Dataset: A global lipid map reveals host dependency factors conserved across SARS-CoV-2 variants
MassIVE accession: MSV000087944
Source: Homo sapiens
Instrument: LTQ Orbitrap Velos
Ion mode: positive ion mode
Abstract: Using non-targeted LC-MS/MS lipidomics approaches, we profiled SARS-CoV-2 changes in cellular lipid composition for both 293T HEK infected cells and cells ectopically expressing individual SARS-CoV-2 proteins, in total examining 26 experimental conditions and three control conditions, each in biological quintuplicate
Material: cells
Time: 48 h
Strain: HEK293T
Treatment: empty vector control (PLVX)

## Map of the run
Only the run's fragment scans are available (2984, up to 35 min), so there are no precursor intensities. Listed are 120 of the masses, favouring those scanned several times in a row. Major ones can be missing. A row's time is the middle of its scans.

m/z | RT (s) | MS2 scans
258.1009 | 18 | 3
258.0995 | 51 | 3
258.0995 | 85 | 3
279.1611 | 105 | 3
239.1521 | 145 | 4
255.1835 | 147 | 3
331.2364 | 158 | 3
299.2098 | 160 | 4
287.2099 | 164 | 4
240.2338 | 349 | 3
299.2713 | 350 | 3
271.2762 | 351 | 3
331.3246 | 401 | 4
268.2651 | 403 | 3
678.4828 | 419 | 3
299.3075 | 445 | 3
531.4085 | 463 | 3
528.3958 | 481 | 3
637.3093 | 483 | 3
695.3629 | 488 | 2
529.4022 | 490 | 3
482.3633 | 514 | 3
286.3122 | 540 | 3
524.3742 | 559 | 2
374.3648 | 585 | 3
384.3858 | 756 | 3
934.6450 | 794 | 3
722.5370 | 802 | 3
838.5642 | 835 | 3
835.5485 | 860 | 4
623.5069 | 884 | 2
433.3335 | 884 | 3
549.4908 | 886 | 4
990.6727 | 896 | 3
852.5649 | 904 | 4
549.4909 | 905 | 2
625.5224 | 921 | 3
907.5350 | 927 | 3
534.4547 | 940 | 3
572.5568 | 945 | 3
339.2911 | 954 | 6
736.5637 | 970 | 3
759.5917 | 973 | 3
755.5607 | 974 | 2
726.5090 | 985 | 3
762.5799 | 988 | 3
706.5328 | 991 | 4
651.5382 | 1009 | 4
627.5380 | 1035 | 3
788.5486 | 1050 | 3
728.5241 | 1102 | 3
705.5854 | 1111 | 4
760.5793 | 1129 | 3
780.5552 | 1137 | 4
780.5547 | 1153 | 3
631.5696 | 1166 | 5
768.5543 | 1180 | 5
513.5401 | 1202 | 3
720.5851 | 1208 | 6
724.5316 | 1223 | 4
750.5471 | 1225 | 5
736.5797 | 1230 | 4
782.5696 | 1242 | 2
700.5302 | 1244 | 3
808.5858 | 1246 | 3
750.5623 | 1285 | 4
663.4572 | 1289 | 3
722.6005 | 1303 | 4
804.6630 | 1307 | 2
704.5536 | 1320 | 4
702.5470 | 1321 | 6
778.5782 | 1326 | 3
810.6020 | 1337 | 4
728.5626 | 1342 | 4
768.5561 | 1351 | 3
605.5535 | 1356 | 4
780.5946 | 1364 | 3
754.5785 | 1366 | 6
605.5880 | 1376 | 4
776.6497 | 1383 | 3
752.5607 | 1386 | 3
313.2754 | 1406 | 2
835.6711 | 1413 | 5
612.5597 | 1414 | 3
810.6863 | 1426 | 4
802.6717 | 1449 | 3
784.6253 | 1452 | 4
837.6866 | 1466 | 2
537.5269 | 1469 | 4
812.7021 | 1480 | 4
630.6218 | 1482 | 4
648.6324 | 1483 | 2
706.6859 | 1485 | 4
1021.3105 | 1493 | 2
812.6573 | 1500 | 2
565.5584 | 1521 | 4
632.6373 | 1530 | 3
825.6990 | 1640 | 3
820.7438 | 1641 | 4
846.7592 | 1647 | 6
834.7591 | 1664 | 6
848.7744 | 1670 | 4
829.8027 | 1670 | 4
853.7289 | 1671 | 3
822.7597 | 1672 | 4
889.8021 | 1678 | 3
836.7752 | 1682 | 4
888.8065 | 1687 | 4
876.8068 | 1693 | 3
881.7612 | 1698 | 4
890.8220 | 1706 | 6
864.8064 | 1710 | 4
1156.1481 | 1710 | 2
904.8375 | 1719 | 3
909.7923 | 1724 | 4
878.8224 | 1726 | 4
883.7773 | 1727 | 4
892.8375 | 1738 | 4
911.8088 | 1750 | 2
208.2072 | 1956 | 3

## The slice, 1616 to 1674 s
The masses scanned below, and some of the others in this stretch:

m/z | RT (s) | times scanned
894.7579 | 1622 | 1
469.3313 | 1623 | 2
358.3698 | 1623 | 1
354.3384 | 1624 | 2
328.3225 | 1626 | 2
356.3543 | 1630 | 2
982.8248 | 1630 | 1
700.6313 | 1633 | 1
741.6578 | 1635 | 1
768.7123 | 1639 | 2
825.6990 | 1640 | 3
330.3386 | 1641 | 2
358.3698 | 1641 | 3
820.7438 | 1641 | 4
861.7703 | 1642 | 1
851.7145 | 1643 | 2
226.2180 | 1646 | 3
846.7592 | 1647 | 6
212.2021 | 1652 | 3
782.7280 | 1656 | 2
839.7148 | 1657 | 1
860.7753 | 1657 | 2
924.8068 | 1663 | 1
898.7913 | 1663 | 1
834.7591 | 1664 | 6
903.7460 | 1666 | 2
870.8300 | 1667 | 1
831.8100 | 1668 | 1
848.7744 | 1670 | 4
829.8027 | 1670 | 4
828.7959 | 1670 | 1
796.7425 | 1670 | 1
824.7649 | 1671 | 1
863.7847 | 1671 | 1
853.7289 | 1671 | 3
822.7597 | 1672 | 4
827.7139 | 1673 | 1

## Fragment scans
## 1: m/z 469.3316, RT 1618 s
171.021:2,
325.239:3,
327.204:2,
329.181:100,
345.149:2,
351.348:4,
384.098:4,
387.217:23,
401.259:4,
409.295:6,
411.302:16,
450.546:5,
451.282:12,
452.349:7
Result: Best ion formula, uncertain: C28H46NaO4+. A better scan would help confirm this. Some main peaks are unassigned, so the spectrum may be mixed.

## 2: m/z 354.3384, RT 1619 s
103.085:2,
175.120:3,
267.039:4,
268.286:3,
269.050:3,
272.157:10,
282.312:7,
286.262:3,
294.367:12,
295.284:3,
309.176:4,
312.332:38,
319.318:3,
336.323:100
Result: Best ion formula, uncertain: C22H44NO2+.

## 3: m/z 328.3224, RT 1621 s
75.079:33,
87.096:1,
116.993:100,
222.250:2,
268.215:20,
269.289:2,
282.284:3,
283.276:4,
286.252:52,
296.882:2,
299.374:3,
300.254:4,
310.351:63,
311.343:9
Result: Best ion formula, uncertain: C20H42NO2+. Some main peaks are unassigned, so the spectrum may be mixed.

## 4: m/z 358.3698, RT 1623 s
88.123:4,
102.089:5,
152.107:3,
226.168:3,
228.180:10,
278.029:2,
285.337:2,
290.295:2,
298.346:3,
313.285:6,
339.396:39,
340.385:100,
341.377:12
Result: Ion formula C22H48NO2+; adduct and structure open. A better scan would help confirm this.

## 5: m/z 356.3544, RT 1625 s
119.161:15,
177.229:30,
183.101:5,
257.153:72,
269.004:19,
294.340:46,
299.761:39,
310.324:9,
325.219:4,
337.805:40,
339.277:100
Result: Best ion formula, uncertain: C22H46NO2+. Some main peaks are unassigned, so the spectrum may be mixed.

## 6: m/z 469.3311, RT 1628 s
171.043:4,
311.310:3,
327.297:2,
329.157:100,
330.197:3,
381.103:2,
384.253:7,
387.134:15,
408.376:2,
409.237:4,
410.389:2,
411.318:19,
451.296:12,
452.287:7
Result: Best ion formula, uncertain: C28H46NaO4+. A better scan would help confirm this. Some main peaks are unassigned, so the spectrum may be mixed.

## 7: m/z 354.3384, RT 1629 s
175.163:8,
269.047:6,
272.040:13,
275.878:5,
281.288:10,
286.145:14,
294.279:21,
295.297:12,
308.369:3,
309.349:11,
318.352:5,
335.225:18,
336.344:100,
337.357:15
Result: Best ion formula, uncertain: C22H44NO2+. Some main peaks are unassigned, so the spectrum may be mixed.

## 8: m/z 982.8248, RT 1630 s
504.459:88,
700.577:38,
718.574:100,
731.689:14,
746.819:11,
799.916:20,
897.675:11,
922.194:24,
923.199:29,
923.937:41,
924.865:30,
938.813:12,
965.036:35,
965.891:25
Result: Ion formula C58H113NO8P+; adduct and structure open. This ion alone may not settle the call.

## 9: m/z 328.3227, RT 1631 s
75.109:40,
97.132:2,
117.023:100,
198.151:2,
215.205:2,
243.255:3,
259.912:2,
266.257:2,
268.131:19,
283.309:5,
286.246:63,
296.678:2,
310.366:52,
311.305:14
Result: Best ion formula, uncertain: C20H42NO2+. Some main peaks are unassigned, so the spectrum may be mixed.

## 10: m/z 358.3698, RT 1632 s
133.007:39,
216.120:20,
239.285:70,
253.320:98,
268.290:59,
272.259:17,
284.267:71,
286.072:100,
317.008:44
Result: Ion formula C22H48NO2+; adduct and structure open.

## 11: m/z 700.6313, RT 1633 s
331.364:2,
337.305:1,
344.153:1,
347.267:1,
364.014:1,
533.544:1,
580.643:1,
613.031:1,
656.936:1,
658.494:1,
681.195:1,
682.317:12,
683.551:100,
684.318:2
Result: Best ion formula, uncertain: C42H86NO4S+. A better scan would help confirm this. Some main peaks are unassigned, so the spectrum may be mixed.

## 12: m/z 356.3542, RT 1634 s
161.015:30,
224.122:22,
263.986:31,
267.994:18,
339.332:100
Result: Ion formula C22H46NO2+; adduct and structure open.

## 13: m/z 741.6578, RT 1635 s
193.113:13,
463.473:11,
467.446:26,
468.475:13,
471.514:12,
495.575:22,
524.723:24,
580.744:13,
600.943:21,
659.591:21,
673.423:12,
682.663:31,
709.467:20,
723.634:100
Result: Best ion formula, uncertain: C44H89N2O4S+. This ion alone may not settle the call.

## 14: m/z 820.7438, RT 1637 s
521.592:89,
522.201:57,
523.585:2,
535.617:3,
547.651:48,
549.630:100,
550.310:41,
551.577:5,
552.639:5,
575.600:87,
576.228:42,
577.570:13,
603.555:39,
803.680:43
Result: Best ion formula, uncertain: C51H98NO6+.

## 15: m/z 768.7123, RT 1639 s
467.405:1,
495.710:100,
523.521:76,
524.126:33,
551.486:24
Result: Best ion formula, uncertain: C47H94NO6+. Some main peaks are unassigned, so the spectrum may be mixed.

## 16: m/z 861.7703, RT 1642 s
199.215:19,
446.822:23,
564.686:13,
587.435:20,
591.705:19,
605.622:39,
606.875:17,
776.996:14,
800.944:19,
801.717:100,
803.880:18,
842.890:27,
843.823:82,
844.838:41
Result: Best ion formula, uncertain: C53H101N2O6+. This ion alone may not settle the call.

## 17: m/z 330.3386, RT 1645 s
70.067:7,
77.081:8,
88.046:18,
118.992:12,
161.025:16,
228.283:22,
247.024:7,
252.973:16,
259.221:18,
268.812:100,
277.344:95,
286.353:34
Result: C20H44NO2+; most likely C20H40O2 as [M+NH4]+. No structure assigned. Some main peaks are unassigned, so the spectrum may be mixed.

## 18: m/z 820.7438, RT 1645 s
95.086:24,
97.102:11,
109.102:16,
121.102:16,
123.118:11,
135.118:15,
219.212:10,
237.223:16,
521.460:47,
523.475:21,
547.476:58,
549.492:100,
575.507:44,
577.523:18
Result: Lipid: TG 48:2 (C51H94O6, [M+NH4]+).
Fragment ions: 577.523: C37H69O4+ | 575.507: C37H67O4+ | 549.492: C35H65O4+ | 547.476: C35H63O4+ | 523.475: C33H63O4+ | 521.460: C33H61O4+ | 237.223: C16H29O+ | 219.212: C16H27+ | 135.118: C10H15+ | 123.118: C9H15+ | 121.102: C9H13+ | 109.102: C8H13+ | 97.102: C7H13+ | 95.086: C7H11+

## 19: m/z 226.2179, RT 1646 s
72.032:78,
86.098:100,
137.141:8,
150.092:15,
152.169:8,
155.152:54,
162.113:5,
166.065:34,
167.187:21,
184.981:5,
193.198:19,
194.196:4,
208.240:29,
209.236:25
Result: Ion formula C14H28NO+; adduct and structure open. A better scan would help confirm this. Some main peaks are unassigned, so the spectrum may be mixed.

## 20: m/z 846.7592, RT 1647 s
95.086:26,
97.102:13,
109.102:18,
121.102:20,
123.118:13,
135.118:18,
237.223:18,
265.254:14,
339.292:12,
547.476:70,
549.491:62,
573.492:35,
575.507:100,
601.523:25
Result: Level 3: TG 50:3 | C53H96O6 | [M+NH4]+.
Fragment ions: 601.523: C39H69O4+ | 575.507: C37H67O4+ | 573.492: C37H65O4+ | 549.491: C35H65O4+ | 547.476: C35H63O4+ | 339.292: C21H39O3+ | 265.254: C18H33O+ | 237.223: C16H29O+ | 135.118: C10H15+ | 123.118: C9H15+ | 121.102: C9H13+ | 109.102: C8H13+ | 97.102: C7H13+ | 95.086: C7H11+

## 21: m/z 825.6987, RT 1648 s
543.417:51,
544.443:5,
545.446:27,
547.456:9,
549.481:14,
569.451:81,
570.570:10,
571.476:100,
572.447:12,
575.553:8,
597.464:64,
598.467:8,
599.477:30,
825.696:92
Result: Appears at about the same time as scan 18, and together they fit one molecule, C51H94O6, as [M+NH4]+ there and [M+Na]+ here. That would make the ion C51H94NaO6+.

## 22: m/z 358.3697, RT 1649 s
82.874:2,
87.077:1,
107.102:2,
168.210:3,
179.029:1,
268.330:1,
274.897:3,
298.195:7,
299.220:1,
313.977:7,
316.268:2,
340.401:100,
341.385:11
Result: Best ion formula, uncertain: C22H48NO2+.

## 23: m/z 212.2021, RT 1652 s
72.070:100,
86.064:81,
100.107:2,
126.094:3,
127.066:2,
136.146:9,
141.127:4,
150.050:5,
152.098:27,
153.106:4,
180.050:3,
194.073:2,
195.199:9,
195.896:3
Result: Best ion formula, uncertain: C13H26NO+. A better scan would help confirm this. Some main peaks are unassigned, so the spectrum may be mixed.

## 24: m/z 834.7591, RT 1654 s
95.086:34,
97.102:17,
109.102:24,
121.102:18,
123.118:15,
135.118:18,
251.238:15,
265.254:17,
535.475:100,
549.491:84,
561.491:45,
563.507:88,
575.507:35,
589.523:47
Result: [M+NH4]+ of TG 49:2, C52H96O6 (rule-based lipid annotation).
Fragment ions: 589.523: C38H69O4+ | 575.507: C37H67O4+ | 563.507: C36H67O4+ | 561.491: C36H65O4+ | 549.491: C35H65O4+ | 535.475: C34H63O4+ | 265.254: C18H33O+ | 251.238: C17H31O+ | 135.118: C10H15+ | 123.118: C9H15+ | 121.102: C9H13+ | 109.102: C8H13+ | 97.102: C7H13+ | 95.086: C7H11+

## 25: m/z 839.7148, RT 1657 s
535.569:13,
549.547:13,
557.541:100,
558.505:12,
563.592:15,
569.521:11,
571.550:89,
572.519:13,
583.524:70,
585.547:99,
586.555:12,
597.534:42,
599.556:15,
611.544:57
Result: Ion formula C52H96NaO6+; adduct and structure open. This ion alone may not settle the call.

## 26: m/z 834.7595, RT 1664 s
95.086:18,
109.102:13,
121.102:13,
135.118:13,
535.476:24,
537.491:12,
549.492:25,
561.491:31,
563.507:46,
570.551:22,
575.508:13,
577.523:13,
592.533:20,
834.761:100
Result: Ion formula C52H100NO6+; adduct and structure open. (p = 0.99).
Fragment ions: 834.761: C52H100NO6+ (precursor) | 592.533: C37H70NO4+ | 577.523: C37H69O4+ | 575.508: C37H67O4+ | 570.551: C35H72NO4+ | 563.507: C36H67O4+ | 561.491: C36H65O4+ | 549.492: C35H65O4+ | 537.491: C34H65O4+ | 535.476: C34H63O4+ | 135.118: C10H15+ | 121.102: C9H13+ | 109.102: C8H13+ | 95.086: C7H11+

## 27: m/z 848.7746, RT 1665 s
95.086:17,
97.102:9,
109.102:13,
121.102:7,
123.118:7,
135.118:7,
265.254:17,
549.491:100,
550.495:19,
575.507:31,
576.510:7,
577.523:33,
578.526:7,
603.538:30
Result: Level 3: TG 50:2 | C53H98O6 | [M+NH4]+. Sum composition; the individual chains are not resolved.
Fragment ions: 603.538: C39H71O4+ | 577.523: C37H69O4+ | 575.507: C37H67O4+ | 549.491: C35H65O4+ | 265.254: C18H33O+ | 135.118: C10H15+ | 123.118: C9H15+ | 121.102: C9H13+ | 109.102: C8H13+ | 97.102: C7H13+ | 95.086: C7H11+

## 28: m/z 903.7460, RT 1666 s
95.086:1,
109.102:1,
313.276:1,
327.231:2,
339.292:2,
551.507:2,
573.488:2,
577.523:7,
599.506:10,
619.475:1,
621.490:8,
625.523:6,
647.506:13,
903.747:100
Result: Best ion formula, uncertain: C57H100NaO6+.
Fragment ions: 903.747: C57H100NaO6+ (precursor) | 647.506: C41H68NaO4+ | 625.523: C41H69O4+ | 619.475: C39H64NaO4+ | 577.523: C37H69O4+ | 573.488: C35H66NaO4+ | 551.507: C35H67O4+ | 339.292: C21H39O3+ | 327.231: C20H32NaO2+ | 313.276: C19H37O3+ | 109.102: C8H13+ | 95.086: C7H11+

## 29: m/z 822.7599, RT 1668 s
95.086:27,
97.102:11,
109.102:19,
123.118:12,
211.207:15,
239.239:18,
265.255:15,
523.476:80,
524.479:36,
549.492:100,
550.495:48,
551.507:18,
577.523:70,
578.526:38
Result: [M+NH4]+ of TG 48:1, C51H96O6 (rule-based lipid annotation).
Fragment ions: 577.523: C37H69O4+ | 551.507: C35H67O4+ | 549.492: C35H65O4+ | 523.476: C33H63O4+ | 265.255: C18H33O+ | 239.239: C16H31O+ | 211.207: C14H27O+ | 123.118: C9H15+ | 109.102: C8H13+ | 97.102: C7H13+ | 95.086: C7H11+

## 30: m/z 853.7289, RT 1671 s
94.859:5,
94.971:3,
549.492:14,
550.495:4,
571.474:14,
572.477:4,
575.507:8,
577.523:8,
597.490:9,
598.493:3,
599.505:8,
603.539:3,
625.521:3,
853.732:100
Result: Appears at about the same time as scan 27, and together they fit one molecule, C53H98O6, as [M+NH4]+ there and [M+Na]+ here. So this ion is probably C53H98NaO6+.
Fragment ions: 853.732: C53H98NaO6+ (precursor) | 625.521: C39H70NaO4+ | 603.539: C39H71O4+ | 597.490: C37H66NaO4+ | 577.523: C37H69O4+ | 575.507: C37H67O4+ | 549.492: C35H65O4+

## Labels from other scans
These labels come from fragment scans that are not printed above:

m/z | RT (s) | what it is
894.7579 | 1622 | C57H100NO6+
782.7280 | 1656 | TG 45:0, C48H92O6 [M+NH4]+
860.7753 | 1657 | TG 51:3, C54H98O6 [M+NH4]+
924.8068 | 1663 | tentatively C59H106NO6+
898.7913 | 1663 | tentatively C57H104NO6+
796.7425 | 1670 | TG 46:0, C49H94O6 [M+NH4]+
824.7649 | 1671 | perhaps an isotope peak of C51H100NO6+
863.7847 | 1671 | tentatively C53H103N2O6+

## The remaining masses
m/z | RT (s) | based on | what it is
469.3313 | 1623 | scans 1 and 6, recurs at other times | tentatively C28H46NaO4+ (the spectrum may be mixed) (perhaps background, or a peak's tail)
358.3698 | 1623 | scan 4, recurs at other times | probably C22H48NO2+ (perhaps background, or a peak's tail)
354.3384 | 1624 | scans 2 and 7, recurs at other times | tentatively C22H44NO2+ (perhaps background, or a peak's tail)
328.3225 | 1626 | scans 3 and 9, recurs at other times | tentatively C20H42NO2+ (the spectrum may be mixed) (perhaps background, or a peak's tail)
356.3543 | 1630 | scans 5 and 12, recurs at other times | tentatively C22H46NO2+ (the spectrum may be mixed) (perhaps background, or a peak's tail)
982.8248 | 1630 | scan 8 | probably C58H113NO8P+
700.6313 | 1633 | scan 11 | tentatively C42H86NO4S+ (the spectrum may be mixed)
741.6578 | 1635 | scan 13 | tentatively C44H89N2O4S+
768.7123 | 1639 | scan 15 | tentatively C47H94NO6+ (the spectrum may be mixed)
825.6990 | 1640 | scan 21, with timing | probably [M+Na]+ of the molecule that gives 820.7438 (TG 48:2)
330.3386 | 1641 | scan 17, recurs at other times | probably C20H40O2 [M+NH4]+ (the spectrum may be mixed) (perhaps background, or a peak's tail)
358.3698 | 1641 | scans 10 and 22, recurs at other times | probably C22H48NO2+ (perhaps background, or a peak's tail)
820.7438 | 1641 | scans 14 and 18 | TG 48:2, C51H94O6 [M+NH4]+
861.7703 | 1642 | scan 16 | tentatively C53H101N2O6+
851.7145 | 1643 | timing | probably [M+Na]+ of the molecule that gives 846.7592 (TG 50:3)
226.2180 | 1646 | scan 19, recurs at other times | probably C14H28NO+ (the spectrum may be mixed) (perhaps background, or a peak's tail)
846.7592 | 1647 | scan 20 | TG 50:3, C53H96O6 [M+NH4]+
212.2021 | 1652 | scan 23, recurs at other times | tentatively C13H26NO+ (the spectrum may be mixed) (perhaps background, or a peak's tail)
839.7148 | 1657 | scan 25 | probably C52H96NaO6+
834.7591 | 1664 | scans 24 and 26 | TG 49:2, C52H96O6 [M+NH4]+
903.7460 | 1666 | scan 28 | tentatively C57H100NaO6+
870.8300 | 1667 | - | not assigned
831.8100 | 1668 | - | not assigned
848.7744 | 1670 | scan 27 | TG 50:2, C53H98O6 [M+NH4]+
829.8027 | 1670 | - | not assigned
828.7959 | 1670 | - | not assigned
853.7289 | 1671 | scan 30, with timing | probably [M+Na]+ of the molecule that gives 848.7744 (TG 50:2)
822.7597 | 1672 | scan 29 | TG 48:1, C51H96O6 [M+NH4]+
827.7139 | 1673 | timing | probably [M+Na]+ of the molecule that gives 822.7597 (TG 48:1)

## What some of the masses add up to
- At 1641 s, 2 masses probably come from one molecule, TG 48:2 (C51H94O6): 820.7438 [M+NH4]+ and 825.6990 [M+Na]+.
- At 1647 s, 2 masses probably come from one molecule, TG 50:3 (C53H96O6): 846.7592 [M+NH4]+ and 851.7145 [M+Na]+.
- At 1670 s, 2 masses probably come from one molecule, TG 50:2 (C53H98O6): 848.7744 [M+NH4]+ and 853.7289 [M+Na]+.
- At 1672 s, 2 masses probably come from one molecule, TG 48:1 (C51H96O6): 822.7597 [M+NH4]+ and 827.7139 [M+Na]+.